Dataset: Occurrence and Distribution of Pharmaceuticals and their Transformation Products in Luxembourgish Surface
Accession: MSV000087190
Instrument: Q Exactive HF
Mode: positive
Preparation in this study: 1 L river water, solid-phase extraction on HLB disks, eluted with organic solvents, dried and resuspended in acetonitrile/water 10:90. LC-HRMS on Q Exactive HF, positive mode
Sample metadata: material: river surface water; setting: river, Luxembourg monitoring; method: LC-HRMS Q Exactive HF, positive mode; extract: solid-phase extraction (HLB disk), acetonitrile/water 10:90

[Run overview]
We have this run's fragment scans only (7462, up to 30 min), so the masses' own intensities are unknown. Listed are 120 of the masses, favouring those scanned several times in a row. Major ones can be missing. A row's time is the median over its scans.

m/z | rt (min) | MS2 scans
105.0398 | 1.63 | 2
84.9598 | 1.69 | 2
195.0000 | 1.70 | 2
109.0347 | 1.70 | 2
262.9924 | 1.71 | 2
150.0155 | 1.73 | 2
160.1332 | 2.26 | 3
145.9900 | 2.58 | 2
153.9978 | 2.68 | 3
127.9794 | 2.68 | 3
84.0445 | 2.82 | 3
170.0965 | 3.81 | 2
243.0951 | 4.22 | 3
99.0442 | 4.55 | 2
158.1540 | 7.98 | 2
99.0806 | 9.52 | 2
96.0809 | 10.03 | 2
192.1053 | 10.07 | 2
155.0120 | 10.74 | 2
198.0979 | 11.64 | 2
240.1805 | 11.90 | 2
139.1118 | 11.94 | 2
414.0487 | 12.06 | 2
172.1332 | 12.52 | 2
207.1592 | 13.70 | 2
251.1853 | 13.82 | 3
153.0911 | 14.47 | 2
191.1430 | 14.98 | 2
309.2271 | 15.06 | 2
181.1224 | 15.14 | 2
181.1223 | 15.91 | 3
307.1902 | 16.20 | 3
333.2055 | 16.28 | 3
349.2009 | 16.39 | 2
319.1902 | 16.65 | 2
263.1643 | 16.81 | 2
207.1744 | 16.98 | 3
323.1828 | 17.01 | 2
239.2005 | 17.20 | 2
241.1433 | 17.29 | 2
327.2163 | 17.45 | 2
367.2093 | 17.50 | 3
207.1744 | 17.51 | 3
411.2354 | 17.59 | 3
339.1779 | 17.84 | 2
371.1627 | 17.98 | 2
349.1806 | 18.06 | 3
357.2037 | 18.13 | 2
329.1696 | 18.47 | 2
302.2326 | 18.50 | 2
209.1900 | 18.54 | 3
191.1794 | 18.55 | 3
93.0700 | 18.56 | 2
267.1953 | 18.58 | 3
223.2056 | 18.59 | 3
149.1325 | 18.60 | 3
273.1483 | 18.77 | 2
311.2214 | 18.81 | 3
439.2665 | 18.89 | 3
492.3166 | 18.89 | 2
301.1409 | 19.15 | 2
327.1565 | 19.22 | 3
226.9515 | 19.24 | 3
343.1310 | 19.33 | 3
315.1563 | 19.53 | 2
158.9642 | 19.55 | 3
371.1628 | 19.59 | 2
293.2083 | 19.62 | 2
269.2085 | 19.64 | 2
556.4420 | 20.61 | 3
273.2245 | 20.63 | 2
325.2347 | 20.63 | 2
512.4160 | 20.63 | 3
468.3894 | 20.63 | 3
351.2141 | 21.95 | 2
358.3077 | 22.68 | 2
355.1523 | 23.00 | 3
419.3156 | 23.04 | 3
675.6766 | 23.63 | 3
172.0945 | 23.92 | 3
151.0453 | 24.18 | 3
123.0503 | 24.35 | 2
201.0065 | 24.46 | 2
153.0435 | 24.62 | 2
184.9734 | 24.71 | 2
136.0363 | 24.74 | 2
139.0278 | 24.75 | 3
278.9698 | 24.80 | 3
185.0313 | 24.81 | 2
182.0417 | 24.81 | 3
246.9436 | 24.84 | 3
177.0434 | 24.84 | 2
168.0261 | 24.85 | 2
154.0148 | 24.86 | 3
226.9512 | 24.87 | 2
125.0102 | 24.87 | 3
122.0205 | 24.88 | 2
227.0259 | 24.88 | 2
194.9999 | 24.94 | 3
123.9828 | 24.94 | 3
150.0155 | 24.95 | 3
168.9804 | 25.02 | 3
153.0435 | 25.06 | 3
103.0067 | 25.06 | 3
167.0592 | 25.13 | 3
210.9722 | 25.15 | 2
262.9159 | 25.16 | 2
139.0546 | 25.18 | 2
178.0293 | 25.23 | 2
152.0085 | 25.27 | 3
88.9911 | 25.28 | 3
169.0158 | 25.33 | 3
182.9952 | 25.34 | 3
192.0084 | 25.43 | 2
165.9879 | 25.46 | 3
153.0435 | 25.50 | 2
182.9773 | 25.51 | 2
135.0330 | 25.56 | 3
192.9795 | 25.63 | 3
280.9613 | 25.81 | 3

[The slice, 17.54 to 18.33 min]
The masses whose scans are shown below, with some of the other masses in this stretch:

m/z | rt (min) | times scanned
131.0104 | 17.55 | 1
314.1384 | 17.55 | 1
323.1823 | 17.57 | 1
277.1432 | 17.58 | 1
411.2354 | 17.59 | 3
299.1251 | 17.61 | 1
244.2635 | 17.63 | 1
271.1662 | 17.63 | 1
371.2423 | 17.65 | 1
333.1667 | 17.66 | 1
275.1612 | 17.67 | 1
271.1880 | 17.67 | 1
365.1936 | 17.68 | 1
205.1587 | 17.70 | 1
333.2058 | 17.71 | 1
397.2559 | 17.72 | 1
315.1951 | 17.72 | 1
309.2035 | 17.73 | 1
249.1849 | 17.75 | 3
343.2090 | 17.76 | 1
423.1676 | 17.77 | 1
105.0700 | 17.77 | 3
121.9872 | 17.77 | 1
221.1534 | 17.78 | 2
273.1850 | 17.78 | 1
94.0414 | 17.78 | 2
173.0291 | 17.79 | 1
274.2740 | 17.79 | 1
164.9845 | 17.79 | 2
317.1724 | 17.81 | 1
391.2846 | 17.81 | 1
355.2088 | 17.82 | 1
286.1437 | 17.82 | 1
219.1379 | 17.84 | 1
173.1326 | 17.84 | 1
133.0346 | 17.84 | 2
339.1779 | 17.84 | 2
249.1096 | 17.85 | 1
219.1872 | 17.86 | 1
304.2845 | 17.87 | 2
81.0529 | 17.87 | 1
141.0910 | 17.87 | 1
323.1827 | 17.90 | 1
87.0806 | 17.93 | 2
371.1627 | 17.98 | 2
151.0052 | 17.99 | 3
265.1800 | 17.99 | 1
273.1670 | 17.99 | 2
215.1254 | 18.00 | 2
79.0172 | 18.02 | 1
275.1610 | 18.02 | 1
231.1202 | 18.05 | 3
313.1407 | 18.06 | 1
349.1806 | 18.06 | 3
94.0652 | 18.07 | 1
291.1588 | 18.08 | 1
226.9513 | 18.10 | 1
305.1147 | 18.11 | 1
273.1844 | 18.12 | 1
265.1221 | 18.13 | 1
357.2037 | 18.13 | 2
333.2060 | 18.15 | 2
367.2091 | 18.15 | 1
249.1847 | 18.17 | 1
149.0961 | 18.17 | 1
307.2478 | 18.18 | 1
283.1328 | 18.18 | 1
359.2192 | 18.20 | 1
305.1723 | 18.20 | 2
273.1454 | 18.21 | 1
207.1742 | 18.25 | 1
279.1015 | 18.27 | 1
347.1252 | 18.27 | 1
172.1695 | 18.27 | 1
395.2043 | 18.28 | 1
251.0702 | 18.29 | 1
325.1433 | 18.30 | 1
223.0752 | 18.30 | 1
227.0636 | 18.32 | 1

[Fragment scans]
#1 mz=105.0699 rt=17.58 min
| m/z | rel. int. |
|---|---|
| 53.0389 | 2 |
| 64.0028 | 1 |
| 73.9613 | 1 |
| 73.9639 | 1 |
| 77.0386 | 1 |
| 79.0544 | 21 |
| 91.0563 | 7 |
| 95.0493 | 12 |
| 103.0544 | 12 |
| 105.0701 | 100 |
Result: Fragment formulas: 79.0544 C6H7+, 53.0389 C4H5+. Composition C8H9+; not identified further.

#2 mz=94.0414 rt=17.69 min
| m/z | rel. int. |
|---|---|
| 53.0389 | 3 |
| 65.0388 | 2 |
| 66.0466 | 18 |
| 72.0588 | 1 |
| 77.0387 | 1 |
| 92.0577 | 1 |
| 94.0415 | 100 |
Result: Neutral losses: CO to 66.0466. Low-mass fragments fit 77.0387 C6H5+, 65.0388 C5H5+, 53.0389 C4H5+. No formula scored well. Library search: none.

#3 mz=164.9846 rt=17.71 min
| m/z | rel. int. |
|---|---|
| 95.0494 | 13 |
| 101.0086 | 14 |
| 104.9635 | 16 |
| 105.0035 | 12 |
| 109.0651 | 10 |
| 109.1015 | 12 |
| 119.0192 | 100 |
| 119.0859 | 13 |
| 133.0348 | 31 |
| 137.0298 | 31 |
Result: Neutral losses: C2H4O2 to 104.9635. No formula scored well. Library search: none.

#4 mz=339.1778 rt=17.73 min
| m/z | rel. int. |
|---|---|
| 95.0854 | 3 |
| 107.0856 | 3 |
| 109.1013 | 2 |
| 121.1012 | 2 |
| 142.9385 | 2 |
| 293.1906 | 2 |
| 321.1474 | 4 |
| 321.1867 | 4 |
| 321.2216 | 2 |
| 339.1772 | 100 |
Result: Low-mass fragments fit 121.1012 C9H13+, 109.1013 C8H13+, 107.0856 C8H11+, 95.0854 C7H11+. No formula scored well. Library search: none.

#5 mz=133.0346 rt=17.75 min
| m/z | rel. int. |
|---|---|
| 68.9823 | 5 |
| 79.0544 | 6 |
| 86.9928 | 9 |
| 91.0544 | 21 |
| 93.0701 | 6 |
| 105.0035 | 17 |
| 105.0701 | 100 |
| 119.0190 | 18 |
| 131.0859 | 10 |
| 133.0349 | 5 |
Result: Probably not a sample metabolite as such: magnesium adduct ion, MgC3H9O4+. This scan alone may not settle the call. (p = 0.81)

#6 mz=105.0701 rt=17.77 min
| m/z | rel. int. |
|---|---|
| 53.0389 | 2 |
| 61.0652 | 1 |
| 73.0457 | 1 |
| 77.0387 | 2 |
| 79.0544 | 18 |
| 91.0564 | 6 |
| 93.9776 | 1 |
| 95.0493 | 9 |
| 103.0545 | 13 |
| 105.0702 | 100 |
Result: Neutral losses: C2H4 to 77.0387. Peaks explained: 79.0544 C6H7+, 77.0387 C6H5+, 53.0389 C4H5+. Composition C8H9+; not identified further.

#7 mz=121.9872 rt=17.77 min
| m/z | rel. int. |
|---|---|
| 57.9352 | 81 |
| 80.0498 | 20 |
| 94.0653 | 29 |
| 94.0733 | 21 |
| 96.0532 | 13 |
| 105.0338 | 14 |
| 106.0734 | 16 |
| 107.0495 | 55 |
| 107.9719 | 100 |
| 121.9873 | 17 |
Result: Reads as inorganic or metal-containing ion. This scan alone may not settle the call. (p = 0.78)

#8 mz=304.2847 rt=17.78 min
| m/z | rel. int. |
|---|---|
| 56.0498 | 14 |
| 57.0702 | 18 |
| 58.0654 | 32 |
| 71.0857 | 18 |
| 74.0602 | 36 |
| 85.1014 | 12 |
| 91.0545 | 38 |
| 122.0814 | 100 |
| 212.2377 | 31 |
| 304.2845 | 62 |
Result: [M+H]+ of C17H37NO3; a weak lead is N,N-bis(2-hydroxyethyl)tridecan-1-amine oxide, CCCCCCCCCCCCC[N+]([O-])(CCO)CCO or something close to it. (p = 0.53)

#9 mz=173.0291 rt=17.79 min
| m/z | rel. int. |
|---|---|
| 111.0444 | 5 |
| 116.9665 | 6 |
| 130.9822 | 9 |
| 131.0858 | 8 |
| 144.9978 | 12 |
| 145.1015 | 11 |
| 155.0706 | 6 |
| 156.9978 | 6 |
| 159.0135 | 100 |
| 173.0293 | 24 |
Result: Neutral losses: C2H4 to 144.9978. No formula scored well. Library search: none.

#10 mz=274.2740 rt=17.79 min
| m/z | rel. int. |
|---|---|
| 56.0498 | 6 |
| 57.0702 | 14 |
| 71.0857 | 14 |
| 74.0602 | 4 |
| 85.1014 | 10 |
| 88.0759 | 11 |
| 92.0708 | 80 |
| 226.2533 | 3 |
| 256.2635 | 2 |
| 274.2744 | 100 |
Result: Fragments: 92.0708 C3H10NO2+, 57.0702 C4H9+. Ion C16H36NO2+, likely [M+H]+ of C16H35NO2; structure open. (p = 0.76)

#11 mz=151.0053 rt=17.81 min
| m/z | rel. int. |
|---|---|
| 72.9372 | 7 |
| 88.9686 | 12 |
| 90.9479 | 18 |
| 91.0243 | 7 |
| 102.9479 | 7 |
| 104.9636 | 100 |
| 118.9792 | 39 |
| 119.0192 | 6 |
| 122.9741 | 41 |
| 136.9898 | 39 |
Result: Reads as inorganic or metal-containing ion. (p = 0.80)

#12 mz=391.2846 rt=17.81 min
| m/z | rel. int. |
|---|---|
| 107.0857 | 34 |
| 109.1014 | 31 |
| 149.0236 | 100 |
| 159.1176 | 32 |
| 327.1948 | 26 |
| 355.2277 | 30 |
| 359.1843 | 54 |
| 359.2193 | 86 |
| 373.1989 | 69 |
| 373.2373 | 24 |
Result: Assigned ions: 159.1176 C12H15+, 149.0236 C8H5O3+, 107.0857 C8H11+. Composition C24H39O4+; not identified further. (p = 0.96)

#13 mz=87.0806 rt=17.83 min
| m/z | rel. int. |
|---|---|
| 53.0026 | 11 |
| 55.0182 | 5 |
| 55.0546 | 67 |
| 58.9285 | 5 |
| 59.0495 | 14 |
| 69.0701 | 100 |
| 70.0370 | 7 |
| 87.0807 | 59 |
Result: Assigned product ions: 69.0701 C5H9+, 59.0495 C3H7O+, 55.0546 C4H7+. Ion C5H11O+, likely [M+H]+ of C5H10O; structure open. (p = 0.94). Likely class: Organooxygen compounds.
Ranked candidates for C5H10O [M+H]+:
- Pentanal, CCCCC=O 6%
- 2-Pentanone, CCCC(C)=O 5%
- Isovaleraldehyde, CC(C)CC=O 5%
- not listed 84%

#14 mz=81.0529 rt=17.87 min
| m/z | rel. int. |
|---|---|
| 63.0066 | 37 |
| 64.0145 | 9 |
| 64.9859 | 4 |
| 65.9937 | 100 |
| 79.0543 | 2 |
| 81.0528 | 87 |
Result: Tentative composition C5H6N+. The selected precursor is its M+1 isotope peak.

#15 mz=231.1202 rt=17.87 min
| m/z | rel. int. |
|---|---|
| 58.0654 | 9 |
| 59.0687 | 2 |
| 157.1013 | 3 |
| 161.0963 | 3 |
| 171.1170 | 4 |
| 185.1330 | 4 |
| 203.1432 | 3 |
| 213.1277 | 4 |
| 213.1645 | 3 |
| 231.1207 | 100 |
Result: Low-mass fragments fit 171.1170 C13H15+, 157.1013 C12H13+, 58.0654 C3H8N+. No formula scored well. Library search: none.

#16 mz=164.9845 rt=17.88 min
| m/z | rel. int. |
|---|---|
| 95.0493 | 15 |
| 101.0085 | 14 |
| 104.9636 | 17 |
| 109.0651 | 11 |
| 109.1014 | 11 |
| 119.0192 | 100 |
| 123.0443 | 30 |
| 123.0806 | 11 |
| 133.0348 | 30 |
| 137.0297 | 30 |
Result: Neutral losses: C2H4O2 to 104.9636. No formula scored well. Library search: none.

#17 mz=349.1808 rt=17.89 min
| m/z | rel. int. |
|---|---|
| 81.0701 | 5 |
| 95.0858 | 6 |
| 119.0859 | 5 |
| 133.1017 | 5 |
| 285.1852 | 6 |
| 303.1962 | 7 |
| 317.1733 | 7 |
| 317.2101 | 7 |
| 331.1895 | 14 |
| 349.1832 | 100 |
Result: Low-mass fragments fit 133.1017 C10H13+, 119.0859 C9H11+, 95.0858 C7H11+, 81.0701 C6H9+. No formula scored well. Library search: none.

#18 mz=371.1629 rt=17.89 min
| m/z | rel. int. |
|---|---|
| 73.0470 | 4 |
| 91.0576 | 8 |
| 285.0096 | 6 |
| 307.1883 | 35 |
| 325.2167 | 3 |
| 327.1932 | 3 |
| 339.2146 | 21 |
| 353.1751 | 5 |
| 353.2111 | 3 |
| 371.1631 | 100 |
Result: No formula scored well. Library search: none.

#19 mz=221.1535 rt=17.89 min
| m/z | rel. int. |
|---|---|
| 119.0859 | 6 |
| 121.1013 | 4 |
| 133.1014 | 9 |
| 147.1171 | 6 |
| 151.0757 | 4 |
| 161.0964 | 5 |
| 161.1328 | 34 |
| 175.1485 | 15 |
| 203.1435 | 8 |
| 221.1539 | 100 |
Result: Composition C14H21O2+; not identified further. (p = 1.00)

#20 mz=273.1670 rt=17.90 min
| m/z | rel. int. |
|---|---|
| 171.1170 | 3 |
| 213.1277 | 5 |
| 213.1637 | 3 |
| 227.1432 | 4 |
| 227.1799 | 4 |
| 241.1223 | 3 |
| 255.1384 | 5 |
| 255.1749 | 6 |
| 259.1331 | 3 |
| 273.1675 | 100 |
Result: Low-mass fragments fit 171.1170 C13H15+. No formula scored well. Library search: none.

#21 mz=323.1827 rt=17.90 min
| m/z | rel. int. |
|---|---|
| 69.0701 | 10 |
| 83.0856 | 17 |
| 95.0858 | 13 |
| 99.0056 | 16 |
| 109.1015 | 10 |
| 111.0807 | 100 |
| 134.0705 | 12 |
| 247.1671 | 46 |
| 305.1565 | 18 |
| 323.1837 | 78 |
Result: Ion C16H28NaO5+, likely [M+Na]+ of C16H28O5; structure open. (p = 0.76)

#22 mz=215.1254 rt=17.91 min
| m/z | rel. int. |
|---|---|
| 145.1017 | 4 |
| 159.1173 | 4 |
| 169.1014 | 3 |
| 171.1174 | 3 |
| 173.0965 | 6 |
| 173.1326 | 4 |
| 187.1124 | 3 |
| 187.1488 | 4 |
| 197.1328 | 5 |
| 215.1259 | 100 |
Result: No formula scored well. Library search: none.

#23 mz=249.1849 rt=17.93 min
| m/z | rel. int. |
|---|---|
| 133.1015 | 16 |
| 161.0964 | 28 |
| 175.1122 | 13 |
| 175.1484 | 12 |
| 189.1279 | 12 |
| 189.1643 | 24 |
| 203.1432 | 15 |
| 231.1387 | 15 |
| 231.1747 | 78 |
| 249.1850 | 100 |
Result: Assigned ions: 231.1747 C16H23O+, 161.0964 C11H13O+. Ion C16H25O2+, likely [M+H]+ of C16H24O2; structure open. (p = 0.78)

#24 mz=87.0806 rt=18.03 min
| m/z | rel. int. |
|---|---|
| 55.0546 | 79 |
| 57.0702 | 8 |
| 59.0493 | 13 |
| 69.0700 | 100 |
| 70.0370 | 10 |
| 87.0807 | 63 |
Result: Ion C5H11O+, likely [M+H]+ of C5H10O; structure open. (p = 0.99). Likely class: Organooxygen compounds.
Ranked candidates for C5H10O [M+H]+:
- Pentanal, CCCCC=O 37%
- Isovaleraldehyde, CC(C)CC=O 7%
- 2-methylbutanal, CCC(C)C=O 6%
- 2-methyl-3-buten-2-ol, C=CC(C)(C)O 5%
- not listed 45%

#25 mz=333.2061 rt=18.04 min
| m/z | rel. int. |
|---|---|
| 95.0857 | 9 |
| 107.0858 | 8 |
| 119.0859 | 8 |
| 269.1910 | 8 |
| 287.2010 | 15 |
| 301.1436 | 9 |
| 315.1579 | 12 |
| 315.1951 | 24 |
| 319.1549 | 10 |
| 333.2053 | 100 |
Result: Composition C20H29O4+; not identified further. (p = 1.00)

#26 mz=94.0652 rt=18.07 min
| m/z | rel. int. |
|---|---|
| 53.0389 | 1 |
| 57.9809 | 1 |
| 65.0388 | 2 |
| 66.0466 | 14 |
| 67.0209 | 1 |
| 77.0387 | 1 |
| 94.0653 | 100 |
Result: Composition C6H8N+; not identified further. (p = 1.00) Likely class: Benzene and substituted derivatives.

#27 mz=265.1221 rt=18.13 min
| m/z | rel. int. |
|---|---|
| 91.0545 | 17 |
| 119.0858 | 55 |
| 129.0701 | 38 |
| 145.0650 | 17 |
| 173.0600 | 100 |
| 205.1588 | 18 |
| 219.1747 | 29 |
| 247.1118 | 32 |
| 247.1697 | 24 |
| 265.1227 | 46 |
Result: Fragment formulas: 173.0600 C11H9O2+, 119.0858 C9H11+. Composition C18H17O2+; not identified further. (p = 1.00)

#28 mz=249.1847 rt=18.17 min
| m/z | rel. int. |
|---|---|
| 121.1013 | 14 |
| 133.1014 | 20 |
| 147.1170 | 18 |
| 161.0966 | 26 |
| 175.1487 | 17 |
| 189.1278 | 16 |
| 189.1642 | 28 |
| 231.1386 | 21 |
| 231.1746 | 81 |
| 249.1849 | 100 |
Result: Ion C16H25O2+, likely [M+H]+ of C16H24O2; structure open. (p = 0.77)

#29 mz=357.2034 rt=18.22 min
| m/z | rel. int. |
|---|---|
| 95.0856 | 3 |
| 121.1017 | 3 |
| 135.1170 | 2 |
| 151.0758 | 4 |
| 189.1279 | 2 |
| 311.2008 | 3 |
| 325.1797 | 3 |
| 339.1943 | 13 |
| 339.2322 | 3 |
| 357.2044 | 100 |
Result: Ion C20H30NaO4+, likely [M+Na]+ of C20H30O4; structure open. (p = 0.95)

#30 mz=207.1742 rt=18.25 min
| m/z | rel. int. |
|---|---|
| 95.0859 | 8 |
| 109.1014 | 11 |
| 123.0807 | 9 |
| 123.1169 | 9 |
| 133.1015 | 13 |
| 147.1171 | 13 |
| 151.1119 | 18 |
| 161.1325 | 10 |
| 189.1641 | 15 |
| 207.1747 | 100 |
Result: Composition C14H23O+; not identified further. (p = 1.00).
Ranked candidates for C14H22O [M+H]+:
- CC(=O)C(C)=CC1C(C)=CCCC1(C)C 8%
- alpha-Irone, CC(=O)C=CC1C(C)=CCC(C)C1(C)C 5%
- not listed 87%

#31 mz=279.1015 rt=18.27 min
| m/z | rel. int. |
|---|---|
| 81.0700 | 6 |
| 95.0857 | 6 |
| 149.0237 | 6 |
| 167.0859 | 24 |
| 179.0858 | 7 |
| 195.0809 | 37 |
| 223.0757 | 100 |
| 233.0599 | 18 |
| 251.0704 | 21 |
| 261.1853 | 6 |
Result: Composition C18H15O3+; not identified further. (p = 0.99)

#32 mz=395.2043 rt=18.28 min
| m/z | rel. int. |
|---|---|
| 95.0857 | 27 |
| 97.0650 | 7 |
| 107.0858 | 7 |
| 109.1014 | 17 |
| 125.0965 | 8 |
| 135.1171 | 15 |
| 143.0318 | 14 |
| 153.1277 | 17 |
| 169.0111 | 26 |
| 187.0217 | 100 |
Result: Low-mass fragments fit 153.1277 C10H17O+, 135.1171 C10H15+, 125.0965 C8H13O+, 109.1014 C8H13+, 95.0857 C7H11+. Formula candidates: C19H32NaO7+, score 0.21. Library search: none.

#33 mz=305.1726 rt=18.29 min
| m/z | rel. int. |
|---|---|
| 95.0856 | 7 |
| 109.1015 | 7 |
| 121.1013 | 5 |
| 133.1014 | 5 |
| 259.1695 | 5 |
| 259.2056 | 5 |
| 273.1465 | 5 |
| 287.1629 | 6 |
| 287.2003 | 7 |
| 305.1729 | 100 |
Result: Composition C16H26NaO4+; not identified further. This ion alone may not settle the call. (p = 0.92)

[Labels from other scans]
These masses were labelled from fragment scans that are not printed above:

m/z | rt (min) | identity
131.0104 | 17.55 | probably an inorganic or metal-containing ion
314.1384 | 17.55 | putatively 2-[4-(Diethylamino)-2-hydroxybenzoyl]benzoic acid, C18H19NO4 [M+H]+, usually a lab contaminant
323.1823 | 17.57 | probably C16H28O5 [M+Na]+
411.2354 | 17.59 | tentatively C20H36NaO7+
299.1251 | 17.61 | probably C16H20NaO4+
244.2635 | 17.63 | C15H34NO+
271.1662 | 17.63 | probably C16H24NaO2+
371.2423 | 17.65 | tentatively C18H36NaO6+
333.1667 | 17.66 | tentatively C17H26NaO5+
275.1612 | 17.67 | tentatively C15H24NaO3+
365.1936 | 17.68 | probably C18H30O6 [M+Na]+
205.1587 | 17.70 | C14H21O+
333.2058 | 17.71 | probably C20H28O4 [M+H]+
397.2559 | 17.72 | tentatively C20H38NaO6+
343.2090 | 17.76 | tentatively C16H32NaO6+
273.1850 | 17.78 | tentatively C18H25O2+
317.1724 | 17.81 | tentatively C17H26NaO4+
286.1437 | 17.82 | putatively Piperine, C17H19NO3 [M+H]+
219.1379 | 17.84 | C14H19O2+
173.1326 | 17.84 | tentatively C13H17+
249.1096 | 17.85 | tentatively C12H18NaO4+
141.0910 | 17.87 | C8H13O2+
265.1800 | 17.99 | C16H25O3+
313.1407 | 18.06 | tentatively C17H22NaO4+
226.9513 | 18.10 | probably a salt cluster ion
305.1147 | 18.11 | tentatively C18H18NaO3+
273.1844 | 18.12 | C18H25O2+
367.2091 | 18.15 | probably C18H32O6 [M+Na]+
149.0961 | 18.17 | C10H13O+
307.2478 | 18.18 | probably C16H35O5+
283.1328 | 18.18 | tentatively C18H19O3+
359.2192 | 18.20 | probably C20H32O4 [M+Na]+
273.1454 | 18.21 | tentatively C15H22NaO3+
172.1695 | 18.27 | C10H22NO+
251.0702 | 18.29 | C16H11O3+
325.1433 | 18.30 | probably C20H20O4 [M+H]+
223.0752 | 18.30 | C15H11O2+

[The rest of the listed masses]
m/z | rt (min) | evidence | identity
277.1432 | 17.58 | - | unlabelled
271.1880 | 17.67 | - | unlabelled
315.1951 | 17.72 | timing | probably [M+H-H2O]+ of the molecule that gives 333.2058 (C20H28O4)
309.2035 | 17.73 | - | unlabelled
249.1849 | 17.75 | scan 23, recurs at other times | probably C16H24O2 [M+H]+ (perhaps background, or a peak's tail)
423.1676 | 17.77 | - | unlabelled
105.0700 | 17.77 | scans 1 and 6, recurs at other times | probably C8H9+ (perhaps background, or a peak's tail)
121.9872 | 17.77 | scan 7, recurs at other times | probably an inorganic or metal-containing ion (perhaps background, or a peak's tail)
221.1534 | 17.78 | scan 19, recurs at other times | C14H21O2+ (perhaps background, or a peak's tail)
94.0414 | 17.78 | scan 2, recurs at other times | unlabelled (perhaps background, or a peak's tail)
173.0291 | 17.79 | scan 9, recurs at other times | unlabelled (perhaps background, or a peak's tail)
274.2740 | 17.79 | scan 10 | probably C16H35NO2 [M+H]+
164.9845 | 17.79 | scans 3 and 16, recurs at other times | unlabelled (perhaps background, or a peak's tail)
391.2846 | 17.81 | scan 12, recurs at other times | C24H39O4+ (perhaps background, or a peak's tail)
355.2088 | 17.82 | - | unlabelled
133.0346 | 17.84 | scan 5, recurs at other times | probably a magnesium adduct ion (perhaps background, or a peak's tail)
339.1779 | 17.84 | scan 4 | unlabelled
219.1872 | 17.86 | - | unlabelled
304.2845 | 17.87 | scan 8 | tentatively N,N-bis(2-hydroxyethyl)tridecan-1-amine oxide or an isomer, C17H37NO3 [M+H]+, usually a lab contaminant
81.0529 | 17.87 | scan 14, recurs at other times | perhaps an isotope peak of C5H6N+ (perhaps background, or a peak's tail)
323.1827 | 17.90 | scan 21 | probably C16H28O5 [M+Na]+
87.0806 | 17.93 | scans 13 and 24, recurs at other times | probably C5H10O [M+H]+ (perhaps background, or a peak's tail)
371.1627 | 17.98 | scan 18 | unlabelled
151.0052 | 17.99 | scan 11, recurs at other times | probably an inorganic or metal-containing ion (perhaps background, or a peak's tail)
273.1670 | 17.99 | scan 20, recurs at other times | unlabelled (perhaps background, or a peak's tail)
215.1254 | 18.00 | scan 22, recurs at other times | unlabelled (perhaps background, or a peak's tail)
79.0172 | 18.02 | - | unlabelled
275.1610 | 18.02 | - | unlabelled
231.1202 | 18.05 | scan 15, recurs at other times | unlabelled (perhaps background, or a peak's tail)
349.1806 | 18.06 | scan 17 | unlabelled
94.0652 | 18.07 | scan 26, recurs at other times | C6H8N+ (perhaps background, or a peak's tail)
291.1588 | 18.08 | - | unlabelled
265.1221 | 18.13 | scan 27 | C18H17O2+
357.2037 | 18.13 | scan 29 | probably C20H30O4 [M+Na]+
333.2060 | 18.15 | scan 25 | C20H29O4+
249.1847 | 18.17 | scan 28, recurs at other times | probably C16H24O2 [M+H]+ (perhaps background, or a peak's tail)
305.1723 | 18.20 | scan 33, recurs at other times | probably C16H26NaO4+ (perhaps background, or a peak's tail)
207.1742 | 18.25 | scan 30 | C14H23O+
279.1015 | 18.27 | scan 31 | C18H15O3+
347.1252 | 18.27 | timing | probably [M+Na]+ of the molecule that gives 325.1433 (C20H20O4)
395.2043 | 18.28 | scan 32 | unlabelled
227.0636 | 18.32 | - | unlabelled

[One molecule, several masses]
- At 17.71 min, 2 masses probably come from one molecule, C20H28O4: 333.2058 [M+H]+ and 315.1951 [M+H-H2O]+.
- At 18.30 min, 2 masses probably come from one molecule, C20H20O4: 325.1433 [M+H]+ and 347.1252 [M+Na]+.